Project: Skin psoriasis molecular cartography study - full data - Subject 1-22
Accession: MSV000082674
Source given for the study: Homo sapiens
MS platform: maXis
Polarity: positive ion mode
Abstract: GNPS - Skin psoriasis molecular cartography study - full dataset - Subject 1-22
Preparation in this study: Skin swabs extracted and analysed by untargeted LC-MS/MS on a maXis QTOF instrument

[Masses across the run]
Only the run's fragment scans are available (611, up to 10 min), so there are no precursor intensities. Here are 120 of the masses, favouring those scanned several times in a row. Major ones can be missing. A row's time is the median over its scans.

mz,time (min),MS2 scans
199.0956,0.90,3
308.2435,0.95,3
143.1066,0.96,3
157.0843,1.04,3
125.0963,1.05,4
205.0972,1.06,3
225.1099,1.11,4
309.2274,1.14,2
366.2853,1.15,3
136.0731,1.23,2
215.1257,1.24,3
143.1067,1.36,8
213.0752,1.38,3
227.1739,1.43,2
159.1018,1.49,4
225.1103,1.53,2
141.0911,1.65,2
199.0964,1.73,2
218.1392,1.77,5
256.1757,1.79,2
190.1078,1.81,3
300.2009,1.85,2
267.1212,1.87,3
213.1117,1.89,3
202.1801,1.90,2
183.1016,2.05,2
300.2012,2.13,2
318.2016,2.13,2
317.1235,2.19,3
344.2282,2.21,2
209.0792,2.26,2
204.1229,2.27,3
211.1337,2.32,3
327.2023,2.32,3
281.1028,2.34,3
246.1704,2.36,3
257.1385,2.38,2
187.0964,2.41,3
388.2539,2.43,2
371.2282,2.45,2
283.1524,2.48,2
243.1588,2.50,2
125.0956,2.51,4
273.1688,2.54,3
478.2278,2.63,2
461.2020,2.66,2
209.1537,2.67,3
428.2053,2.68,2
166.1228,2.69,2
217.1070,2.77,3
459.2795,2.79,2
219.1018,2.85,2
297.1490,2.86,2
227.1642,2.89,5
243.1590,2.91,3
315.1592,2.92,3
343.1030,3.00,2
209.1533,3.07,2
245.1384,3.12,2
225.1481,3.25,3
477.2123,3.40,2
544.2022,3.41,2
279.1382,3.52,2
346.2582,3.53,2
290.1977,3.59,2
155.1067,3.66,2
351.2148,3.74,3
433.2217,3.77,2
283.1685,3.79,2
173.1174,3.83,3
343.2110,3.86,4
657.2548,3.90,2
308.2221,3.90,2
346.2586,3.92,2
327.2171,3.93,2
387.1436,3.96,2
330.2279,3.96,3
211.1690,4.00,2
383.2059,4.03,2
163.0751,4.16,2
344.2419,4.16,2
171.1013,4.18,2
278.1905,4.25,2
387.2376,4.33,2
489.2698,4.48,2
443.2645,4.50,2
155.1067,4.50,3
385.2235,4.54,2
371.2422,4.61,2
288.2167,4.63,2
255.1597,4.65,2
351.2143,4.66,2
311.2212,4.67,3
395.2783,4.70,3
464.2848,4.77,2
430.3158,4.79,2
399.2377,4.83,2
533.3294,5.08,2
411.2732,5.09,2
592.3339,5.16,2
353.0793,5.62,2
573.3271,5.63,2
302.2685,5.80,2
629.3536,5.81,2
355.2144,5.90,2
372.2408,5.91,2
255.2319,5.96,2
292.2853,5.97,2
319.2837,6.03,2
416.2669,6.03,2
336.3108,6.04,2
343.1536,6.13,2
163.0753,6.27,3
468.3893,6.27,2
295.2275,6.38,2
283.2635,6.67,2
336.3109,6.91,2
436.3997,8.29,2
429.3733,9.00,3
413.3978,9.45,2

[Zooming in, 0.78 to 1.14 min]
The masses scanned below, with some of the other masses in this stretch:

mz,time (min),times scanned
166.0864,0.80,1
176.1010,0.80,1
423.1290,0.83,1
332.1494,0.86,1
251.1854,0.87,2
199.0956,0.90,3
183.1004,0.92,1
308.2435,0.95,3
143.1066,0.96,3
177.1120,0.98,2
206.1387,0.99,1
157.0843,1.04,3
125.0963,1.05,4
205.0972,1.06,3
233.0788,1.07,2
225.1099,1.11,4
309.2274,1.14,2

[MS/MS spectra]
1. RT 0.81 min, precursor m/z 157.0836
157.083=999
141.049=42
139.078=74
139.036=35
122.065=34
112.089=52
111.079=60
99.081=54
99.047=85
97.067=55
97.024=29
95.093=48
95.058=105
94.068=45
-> Tentative composition C6H14NaO3+. A better scan would help confirm this.

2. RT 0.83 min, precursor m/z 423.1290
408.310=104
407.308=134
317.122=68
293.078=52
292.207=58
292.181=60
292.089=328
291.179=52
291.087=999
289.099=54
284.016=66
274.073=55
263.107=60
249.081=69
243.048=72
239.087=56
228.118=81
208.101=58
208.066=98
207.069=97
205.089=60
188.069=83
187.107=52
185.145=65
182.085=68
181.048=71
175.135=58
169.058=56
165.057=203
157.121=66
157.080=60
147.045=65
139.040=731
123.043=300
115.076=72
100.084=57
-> Tentatively Oc1ccc(C2Oc3cc(OC4OCC(O)C(O)C4O)cc(O)c3CC2O)cc1O or a related isomer (C20H22O10, [M+H]+). Class: Flavonoids.
Possible structures for C20H22O10 [M+H]+ (probability): Oc1ccc(C2Oc3cc(OC4OCC(O)C(O)C4O)cc(O)c3CC2O)cc1O: 0.20; OCC1OC(Oc2cc(O)c3c(c2)OC(c2ccc(O)c(O)c2)C(O)C3)C(O)C1O: 0.16; OCC1OC(OC2Cc3c(O)cc(O)cc3OC2c2ccc(O)c(O)c2)C(O)C1O: 0.05; other: 0.59
Fragment ions: m/z 115.076 C6H11O2+; m/z 123.043 C7H7O2+; m/z 139.040 C7H7O3+; m/z 147.045 C9H7O2+; m/z 157.121 C9H17O2+; m/z 181.048 C9H9O4+; m/z 243.048 C10H11O7+ loss of C10H12O3; m/z 263.107 C18H15O2+; m/z 291.087 C15H15O6+ loss of C5H8O4

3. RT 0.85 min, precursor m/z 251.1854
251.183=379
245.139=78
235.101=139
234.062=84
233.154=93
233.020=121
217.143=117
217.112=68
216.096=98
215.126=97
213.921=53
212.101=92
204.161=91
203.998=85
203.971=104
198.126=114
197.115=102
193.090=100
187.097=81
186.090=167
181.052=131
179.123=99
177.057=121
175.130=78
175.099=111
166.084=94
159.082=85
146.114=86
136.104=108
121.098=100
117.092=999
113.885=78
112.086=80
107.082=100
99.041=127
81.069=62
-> Ranked ion formulas (unconfirmed): C12H27O5+, score 0.08. Low-mass fragments fit 117.092 C6H13O2+.

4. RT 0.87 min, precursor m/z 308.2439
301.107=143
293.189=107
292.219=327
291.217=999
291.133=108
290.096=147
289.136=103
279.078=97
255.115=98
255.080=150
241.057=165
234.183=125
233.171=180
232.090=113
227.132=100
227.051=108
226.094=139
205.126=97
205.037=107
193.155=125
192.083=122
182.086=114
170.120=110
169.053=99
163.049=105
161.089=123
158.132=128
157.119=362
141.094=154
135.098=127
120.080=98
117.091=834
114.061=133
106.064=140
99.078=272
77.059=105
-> Mass differences fit NH3 to 291.217. Low-mass fragments fit 117.091 C6H13O2+, 77.059 C3H9O2+.

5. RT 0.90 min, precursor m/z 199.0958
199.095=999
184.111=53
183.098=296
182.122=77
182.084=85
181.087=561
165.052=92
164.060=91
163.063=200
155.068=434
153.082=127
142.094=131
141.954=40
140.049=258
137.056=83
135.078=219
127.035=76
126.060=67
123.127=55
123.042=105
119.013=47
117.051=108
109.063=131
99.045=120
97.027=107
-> Tentative composition C10H15O4+.

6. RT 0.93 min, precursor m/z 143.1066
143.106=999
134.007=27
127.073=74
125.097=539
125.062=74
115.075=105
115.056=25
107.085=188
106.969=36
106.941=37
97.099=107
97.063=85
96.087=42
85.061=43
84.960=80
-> Ion C8H15O2+, likely [M+H]+ of C8H14O2; structure open. A better scan would help confirm this.
Possible structures for C8H14O2 [M+H]+ (probability): gamma-Octanolactone, CCCCC1CCC(=O)O1: 0.19; CCCC1CCCC(=O)O1: 0.07; other: 0.74
Fragment ions: m/z 107.085 C8H11+ loss of 2 H2O; m/z 115.075 C6H11O2+ loss of C2H4; m/z 125.097 C8H13O+ loss of H2O; m/z 143.106 C8H15O2+ (precursor)

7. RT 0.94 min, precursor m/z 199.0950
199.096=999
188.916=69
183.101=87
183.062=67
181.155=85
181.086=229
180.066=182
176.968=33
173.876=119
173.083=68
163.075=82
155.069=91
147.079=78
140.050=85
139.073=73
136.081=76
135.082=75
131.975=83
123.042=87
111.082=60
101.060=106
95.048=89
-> The ion is C10H15O4+. A better scan would help confirm this.

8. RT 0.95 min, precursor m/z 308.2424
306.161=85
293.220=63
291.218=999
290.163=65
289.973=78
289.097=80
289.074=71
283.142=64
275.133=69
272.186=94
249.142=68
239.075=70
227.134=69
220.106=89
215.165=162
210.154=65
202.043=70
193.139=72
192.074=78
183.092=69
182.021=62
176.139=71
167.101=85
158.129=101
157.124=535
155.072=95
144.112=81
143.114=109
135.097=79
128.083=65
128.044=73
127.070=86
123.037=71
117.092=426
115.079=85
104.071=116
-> Tentative composition C15H34NO5+.
Fragment ions: m/z 104.071 C4H10NO2+; m/z 215.165 C12H23O3+; m/z 291.218 C15H31O5+ loss of NH3

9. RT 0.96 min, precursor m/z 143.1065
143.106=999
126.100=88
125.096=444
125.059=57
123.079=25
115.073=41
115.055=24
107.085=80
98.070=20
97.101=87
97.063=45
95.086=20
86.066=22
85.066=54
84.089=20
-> Ion C8H15O2+, likely [M+H]+ of C8H14O2; structure open. A better scan would help confirm this.
Fragment ions: m/z 95.086 C7H11+ loss of CH4O2; m/z 97.101 C7H13+ loss of CH2O2; m/z 107.085 C8H11+ loss of 2 H2O; m/z 125.096 C8H13O+ loss of H2O; m/z 143.106 C8H15O2+ (precursor)

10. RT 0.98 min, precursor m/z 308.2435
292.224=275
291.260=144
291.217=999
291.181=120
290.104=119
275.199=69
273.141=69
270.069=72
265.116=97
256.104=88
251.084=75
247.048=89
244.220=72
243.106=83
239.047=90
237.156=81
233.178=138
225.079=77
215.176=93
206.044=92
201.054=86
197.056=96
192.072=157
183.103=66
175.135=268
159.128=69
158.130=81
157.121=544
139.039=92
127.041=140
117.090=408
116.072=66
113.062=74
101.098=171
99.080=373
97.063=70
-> Ranked ion formulas (unconfirmed): C15H34NO5+, score 0.76. Under C15H34NO5+: peaks explained: 291.217 C15H31O5+, 157.121 C9H17O2+, 117.090 C6H13O2+, 99.080 C6H11O+. Mass differences fit NH3 to 291.217.

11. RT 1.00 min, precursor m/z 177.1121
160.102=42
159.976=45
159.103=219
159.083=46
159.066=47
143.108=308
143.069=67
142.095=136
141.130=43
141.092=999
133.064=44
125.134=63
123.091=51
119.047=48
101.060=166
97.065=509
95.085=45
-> Ion C8H17O4+, likely [M+H]+ of C8H16O4; structure open. A better scan would help confirm this.
Fragment ions: m/z 95.085 C7H11+; m/z 97.065 C6H9O+; m/z 101.060 C5H9O2+ loss of C3H8O2; m/z 141.092 C8H13O2+ loss of 2 H2O; m/z 143.069 C7H11O3+

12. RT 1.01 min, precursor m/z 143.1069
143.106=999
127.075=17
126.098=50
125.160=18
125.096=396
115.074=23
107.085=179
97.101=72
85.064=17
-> Ion C8H15O2+, likely [M+H]+ of C8H14O2; structure open.
Possible structures for C8H14O2 [M+H]+ (probability): gamma-Octanolactone, CCCCC1CCC(=O)O1: 0.05; 3,6-Octanedione, CCC(=O)CCC(=O)CC: 0.04; 6-methylheptane-2,5-dione, CC(=O)CCC(=O)C(C)C: 0.04; 3-methylheptane-2,6-dione, CC(=O)CCC(C)C(C)=O: 0.03; 2,5-Octanedione, CCCC(=O)CCC(C)=O: 0.03; other: 0.81
Fragment ions: m/z 85.064 C5H9O+ loss of C3H6O; m/z 97.101 C7H13+ loss of CH2O2; m/z 107.085 C8H11+ loss of 2 H2O; m/z 115.074 C6H11O2+ loss of C2H4; m/z 125.096 C8H13O+ loss of H2O; m/z 127.075 C7H11O2+ loss of CH4; m/z 143.106 C8H15O2+ (precursor)

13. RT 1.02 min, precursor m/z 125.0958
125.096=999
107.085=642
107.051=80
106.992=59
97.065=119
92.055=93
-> Ion C8H13O+, likely [M+H]+ of C8H12O; structure open.
Possible structures for C8H12O [M+H]+ (probability): 2-butylfuran, CCCCc1ccco1: 0.32; other: 0.68
Fragment ions: m/z 97.065 C6H9O+ loss of C2H4; m/z 107.085 C8H11+ loss of H2O; m/z 125.096 C8H13O+ (precursor)

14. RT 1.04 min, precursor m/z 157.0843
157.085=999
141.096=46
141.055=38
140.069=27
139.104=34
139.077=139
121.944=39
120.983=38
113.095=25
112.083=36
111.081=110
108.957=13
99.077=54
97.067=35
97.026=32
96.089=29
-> Tentative composition C6H14NaO3+. A better scan would help confirm this.

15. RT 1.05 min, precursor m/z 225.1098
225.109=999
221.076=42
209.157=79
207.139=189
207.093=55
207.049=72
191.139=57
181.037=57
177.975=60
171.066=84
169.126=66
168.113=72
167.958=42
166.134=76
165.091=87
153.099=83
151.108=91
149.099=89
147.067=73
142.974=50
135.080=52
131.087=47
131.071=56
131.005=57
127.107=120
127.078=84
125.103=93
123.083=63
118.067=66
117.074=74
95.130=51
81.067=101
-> Tentative composition C10H18NaO4+. A better scan would help confirm this.

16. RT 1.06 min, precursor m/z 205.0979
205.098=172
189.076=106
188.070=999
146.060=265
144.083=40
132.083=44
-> Tentatively Tryptophan, NC(Cc1c[nH]c2ccccc12)C(=O)O (C11H12N2O2, [M+H]+). A better scan would help confirm this.
Possible structures for C11H12N2O2 [M+H]+ (probability): Tryptophan, NC(Cc1c[nH]c2ccccc12)C(=O)O: 0.64; other: 0.36
Fragment ions: m/z 146.060 C9H8NO+ loss of C2H5NO; m/z 188.070 C11H10NO2+ loss of NH3; m/z 205.098 C11H13N2O2+ (precursor)

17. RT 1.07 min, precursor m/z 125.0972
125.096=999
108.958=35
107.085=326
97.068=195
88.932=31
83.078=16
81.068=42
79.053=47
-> Mass differences fit H2O to 107.085. Low-mass fragments fit 107.085 C8H11+.

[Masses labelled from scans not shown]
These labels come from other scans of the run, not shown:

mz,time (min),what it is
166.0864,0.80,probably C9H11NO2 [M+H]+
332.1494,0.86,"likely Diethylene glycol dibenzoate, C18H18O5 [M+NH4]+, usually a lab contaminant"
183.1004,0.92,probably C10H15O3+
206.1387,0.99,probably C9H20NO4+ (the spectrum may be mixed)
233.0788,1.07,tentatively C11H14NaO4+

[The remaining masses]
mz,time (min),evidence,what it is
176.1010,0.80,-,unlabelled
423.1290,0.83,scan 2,"tentatively Oc1ccc(C2Oc3cc(OC4OCC(O)C(O)C4O)cc(O)c3CC2O)cc1O or an isomer, C20H22O10 [M+H]+"
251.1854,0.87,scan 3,unlabelled
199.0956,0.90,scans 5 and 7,tentatively C10H15O4+
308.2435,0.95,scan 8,tentatively C15H34NO5+
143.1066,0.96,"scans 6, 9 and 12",probably C8H14O2 [M+H]+
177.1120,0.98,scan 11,probably C8H16O4 [M+H]+
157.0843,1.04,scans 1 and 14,tentatively C6H14NaO3+
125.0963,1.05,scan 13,probably C8H12O [M+H]+
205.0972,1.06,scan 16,"tentatively Tryptophan, C11H12N2O2 [M+H]+"
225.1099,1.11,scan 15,tentatively C10H18NaO4+
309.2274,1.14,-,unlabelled